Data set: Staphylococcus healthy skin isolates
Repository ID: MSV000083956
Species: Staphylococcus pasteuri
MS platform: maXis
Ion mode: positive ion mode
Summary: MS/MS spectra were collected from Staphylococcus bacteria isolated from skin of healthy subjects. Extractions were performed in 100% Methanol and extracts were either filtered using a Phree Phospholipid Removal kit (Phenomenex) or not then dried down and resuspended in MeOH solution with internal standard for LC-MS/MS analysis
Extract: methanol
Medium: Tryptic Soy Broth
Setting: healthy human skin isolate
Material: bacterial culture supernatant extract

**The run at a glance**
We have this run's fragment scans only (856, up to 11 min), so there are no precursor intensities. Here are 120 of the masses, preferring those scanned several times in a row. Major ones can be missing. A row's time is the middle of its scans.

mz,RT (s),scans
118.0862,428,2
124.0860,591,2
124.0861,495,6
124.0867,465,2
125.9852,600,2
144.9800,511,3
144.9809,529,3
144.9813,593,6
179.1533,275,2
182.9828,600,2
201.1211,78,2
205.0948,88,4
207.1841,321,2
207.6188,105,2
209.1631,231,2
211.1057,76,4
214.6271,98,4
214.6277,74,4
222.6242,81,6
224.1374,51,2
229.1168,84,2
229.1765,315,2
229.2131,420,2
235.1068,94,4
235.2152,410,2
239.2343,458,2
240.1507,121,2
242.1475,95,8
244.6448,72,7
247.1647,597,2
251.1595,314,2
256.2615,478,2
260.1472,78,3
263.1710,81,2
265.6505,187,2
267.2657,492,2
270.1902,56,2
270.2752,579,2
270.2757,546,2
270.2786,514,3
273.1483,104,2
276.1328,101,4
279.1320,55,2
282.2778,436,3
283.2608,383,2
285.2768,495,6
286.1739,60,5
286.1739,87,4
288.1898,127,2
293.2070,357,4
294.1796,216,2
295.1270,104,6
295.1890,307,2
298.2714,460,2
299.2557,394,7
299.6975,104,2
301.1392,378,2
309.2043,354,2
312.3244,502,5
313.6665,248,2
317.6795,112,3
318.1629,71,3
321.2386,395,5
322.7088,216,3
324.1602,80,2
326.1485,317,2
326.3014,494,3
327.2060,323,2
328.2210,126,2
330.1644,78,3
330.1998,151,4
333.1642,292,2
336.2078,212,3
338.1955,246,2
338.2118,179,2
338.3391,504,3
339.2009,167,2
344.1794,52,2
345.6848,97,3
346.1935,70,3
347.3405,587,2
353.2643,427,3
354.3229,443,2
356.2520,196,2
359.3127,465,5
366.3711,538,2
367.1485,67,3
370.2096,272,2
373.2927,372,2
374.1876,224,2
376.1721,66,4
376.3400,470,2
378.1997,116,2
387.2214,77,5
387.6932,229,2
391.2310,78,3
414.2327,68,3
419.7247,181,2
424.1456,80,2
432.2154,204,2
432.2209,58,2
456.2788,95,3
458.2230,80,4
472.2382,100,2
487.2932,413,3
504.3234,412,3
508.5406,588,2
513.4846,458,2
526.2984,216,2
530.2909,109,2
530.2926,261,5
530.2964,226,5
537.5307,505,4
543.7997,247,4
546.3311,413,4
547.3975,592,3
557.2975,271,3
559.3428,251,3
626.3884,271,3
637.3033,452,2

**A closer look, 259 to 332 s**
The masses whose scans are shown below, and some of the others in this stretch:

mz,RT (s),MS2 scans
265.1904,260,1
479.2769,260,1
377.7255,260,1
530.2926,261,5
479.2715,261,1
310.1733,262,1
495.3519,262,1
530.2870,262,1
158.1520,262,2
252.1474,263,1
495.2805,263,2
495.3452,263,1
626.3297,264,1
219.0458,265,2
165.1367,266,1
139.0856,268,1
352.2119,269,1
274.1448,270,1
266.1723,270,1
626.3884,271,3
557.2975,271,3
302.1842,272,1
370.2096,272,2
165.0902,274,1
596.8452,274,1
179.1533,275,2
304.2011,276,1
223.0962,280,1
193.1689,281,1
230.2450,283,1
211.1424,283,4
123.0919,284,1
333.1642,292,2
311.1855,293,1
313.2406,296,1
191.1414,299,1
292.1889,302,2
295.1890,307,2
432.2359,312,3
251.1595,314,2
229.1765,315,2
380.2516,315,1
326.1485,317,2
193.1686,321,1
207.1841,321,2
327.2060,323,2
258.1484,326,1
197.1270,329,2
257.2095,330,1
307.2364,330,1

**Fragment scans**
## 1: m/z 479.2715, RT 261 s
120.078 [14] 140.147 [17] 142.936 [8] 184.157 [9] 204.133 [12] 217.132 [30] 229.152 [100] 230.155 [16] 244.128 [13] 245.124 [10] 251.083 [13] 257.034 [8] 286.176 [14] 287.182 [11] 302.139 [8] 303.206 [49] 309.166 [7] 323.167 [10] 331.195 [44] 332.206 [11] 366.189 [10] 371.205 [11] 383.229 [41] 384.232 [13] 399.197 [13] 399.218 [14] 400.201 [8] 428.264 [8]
Candidate ion formulas, none certain: C20H39N4O9+ 0.09.

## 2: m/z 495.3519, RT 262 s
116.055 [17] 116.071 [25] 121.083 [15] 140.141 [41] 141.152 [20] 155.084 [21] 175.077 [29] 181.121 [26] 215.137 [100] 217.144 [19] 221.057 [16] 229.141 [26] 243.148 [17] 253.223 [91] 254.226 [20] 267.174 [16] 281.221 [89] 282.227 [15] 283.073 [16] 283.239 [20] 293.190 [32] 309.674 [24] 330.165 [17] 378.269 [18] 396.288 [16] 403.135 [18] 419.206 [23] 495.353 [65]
Small ions: 116.071 C5H10NO2+.

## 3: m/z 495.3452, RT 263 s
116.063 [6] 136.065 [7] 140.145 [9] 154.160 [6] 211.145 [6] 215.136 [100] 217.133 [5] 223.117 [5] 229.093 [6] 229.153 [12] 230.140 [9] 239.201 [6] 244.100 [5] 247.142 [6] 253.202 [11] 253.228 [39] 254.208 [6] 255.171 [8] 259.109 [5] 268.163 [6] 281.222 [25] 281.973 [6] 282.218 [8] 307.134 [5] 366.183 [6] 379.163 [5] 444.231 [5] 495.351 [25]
Small ions: 154.160 C10H20N+, 140.145 C9H18N+.

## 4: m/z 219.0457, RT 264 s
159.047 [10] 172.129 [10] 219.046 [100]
Best ion formula, uncertain: C12H11O2S+. This scan alone may not settle the call.

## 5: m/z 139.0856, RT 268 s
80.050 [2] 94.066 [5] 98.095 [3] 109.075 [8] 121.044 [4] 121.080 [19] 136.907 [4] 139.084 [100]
Mass differences fit CH2O to 109.075. Small ions: 80.050 C5H6N+.

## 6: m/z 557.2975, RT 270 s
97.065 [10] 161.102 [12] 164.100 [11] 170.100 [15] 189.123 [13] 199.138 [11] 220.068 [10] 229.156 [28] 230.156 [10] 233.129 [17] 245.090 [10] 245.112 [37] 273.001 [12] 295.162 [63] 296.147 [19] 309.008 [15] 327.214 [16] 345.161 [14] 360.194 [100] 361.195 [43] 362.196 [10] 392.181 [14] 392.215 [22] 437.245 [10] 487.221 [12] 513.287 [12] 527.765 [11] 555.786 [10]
Ion C29H41N4O7+, likely [M+H]+ of C29H40N4O7; structure open. This scan alone may not settle the call. (p = 0.74)

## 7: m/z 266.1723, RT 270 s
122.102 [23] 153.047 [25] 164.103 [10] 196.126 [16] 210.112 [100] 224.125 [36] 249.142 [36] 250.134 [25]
Mass differences fit C3H6 to 224.125, C4H8 to 210.112.

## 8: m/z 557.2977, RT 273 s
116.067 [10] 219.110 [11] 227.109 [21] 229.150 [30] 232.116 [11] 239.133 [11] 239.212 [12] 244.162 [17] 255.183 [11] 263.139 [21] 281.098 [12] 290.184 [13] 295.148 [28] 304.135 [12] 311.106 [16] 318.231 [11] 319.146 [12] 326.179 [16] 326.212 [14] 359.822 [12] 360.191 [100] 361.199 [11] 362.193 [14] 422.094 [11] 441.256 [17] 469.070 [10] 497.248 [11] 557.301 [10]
Ion C29H41N4O7+, likely [M+H]+ of C29H40N4O7; structure open. This scan alone may not settle the call. (p = 0.72)

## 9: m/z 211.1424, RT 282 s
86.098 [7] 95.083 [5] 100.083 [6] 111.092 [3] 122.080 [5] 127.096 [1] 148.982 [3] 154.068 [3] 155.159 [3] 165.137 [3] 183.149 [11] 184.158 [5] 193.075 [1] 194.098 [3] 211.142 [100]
Mass differences fit CO to 183.149, CH2O2 to 165.137. Ion formula C11H19N2O2+; adduct and structure open. This scan alone may not settle the call.

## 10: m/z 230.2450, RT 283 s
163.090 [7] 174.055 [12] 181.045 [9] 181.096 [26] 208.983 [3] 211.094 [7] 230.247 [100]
Best ion formula, uncertain: C14H32NO+. This scan alone may not settle the call.

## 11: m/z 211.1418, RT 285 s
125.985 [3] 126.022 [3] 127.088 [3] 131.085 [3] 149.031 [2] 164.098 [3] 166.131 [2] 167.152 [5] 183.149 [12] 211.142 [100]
Mass differences fit CO to 183.149, CO2 to 167.152. Ion C11H19N2O2+, likely [M+H]+ of C11H18N2O2; structure open. (p = 0.86). Likely class: Carboxylic acids and derivatives. This scan alone may not settle the call.
Ranked candidates for C11H18N2O2 [M+H]+: Cyclo(proline-leucine), CC(C)CC1NC(=O)C2CCCN2C1=O: 0.31 | CCCCC1NC(=O)C2CCCN2C1=O: 0.03 | not listed: 0.66

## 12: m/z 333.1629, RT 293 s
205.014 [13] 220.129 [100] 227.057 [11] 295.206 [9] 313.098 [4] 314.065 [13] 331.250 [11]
Best ion formula, uncertain: C17H26NaO5+. Another ion of the same compound would help confirm this. (p = 0.76)

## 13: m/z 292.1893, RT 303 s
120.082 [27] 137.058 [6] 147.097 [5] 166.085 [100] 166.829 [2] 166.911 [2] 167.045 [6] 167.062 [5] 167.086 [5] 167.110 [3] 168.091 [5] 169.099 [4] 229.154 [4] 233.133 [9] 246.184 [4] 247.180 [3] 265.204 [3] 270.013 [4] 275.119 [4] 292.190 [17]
Ion C17H26NO3+, likely [M+H]+ of C17H25NO3; structure open. This scan alone may not settle the call. (p = 0.87).
Ranked candidates for C17H25NO3 [M+H]+: Phe-C8:0, CCCCCCCC(=O)NC(Cc1ccccc1)C(=O)O: 0.23 | CC(C)CCCCC(=O)NC(Cc1ccccc1)C(=O)O (in silico): 0.05 | CCC(C)CCCC(=O)NC(Cc1ccccc1)C(=O)O (in silico): 0.03 | not listed: 0.69

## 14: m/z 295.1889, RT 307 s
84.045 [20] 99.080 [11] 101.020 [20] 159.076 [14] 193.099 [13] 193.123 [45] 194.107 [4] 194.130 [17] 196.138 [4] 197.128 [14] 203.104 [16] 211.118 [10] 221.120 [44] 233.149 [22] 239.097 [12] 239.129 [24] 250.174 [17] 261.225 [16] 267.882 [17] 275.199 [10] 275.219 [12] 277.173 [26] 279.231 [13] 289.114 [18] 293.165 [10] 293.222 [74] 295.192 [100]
Mass differences fit C4H8 to 239.129. Best ion formula, uncertain: C17H27O4+. Some main peaks are unassigned, so the spectrum may be mixed.

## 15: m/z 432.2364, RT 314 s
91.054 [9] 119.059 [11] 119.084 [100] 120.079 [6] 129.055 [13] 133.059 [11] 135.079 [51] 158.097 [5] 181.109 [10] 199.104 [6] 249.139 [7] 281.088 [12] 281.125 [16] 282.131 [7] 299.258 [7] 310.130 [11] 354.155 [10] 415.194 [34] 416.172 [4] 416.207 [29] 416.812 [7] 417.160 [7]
Best ion formula, uncertain: C24H34NO6+. (p = 0.70)

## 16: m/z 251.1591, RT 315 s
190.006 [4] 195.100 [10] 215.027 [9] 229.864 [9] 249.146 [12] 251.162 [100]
Best ion formula, uncertain: C13H24NaO3+. Another ion of the same compound would help confirm this.

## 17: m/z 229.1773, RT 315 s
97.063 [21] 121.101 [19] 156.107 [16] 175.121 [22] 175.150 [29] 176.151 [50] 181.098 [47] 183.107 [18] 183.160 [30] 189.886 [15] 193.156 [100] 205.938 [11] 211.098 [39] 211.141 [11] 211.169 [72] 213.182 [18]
Mass differences fit H2O to 211.169, 2 H2O to 193.156. Ion formula C13H25O3+; adduct and structure open. This scan alone may not settle the call. Some main peaks are unassigned, so the spectrum may be mixed.

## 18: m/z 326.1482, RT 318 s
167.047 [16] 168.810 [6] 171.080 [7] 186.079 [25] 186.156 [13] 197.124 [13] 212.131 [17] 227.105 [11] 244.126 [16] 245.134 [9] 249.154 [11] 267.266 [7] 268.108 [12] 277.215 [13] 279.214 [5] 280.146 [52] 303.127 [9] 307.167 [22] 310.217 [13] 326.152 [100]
Ion C18H20N3O3+, likely [M+H]+ of C18H19N3O3; structure open. This scan alone may not settle the call. (p = 0.77)

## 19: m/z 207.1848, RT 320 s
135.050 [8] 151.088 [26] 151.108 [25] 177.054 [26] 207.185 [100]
Best ion formula, uncertain: C13H23N2+. This scan alone may not settle the call.

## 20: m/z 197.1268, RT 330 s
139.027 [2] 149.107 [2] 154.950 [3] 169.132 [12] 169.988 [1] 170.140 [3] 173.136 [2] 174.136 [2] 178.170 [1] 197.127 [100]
Mass differences fit CO to 169.132. Ion C10H17N2O2+, likely [M+H]+ of C10H16N2O2; structure open. This scan alone may not settle the call. (p = 0.73)

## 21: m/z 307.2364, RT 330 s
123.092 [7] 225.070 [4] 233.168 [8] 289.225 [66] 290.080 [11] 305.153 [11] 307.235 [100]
Mass differences fit H2O to 289.225. Best ion formula, uncertain: C18H31N2O2+. (p = 0.51)

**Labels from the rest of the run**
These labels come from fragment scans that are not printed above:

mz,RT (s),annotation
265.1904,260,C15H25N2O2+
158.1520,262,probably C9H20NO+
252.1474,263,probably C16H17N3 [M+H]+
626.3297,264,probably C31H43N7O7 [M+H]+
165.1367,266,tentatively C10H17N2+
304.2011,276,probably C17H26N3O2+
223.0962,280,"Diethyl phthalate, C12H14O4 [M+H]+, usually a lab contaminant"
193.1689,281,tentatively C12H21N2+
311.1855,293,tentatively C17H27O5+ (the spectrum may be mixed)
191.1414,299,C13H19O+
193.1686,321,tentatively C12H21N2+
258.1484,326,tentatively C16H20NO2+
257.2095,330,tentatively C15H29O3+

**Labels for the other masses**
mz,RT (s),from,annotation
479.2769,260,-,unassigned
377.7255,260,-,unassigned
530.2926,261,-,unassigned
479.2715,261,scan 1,unassigned
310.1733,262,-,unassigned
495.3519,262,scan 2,unassigned
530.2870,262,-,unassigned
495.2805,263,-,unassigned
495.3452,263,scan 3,unassigned
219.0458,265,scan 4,tentatively C12H11O2S+
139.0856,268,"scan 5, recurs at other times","unassigned (perhaps background, or a peak's tail)"
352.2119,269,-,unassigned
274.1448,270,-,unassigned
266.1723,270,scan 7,unassigned
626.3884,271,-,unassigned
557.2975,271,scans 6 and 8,probably C29H40N4O7 [M+H]+
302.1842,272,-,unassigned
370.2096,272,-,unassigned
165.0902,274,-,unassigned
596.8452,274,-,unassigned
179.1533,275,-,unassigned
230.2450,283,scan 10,tentatively C14H32NO+
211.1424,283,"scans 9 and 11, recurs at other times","probably C11H18N2O2 [M+H]+ (perhaps background, or a peak's tail)"
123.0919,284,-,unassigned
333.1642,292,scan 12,tentatively C17H26NaO5+
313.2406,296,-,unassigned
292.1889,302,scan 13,probably C17H25NO3 [M+H]+
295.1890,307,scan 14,tentatively C17H27O4+ (the spectrum may be mixed)
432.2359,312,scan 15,tentatively C24H34NO6+
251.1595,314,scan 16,tentatively C13H24NaO3+
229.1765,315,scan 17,probably C13H25O3+ (the spectrum may be mixed)
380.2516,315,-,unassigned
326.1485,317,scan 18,probably C18H19N3O3 [M+H]+
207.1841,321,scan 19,tentatively C13H23N2+
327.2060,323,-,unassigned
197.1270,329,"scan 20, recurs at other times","probably C10H16N2O2 [M+H]+ (perhaps background, or a peak's tail)"
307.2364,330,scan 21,tentatively C18H31N2O2+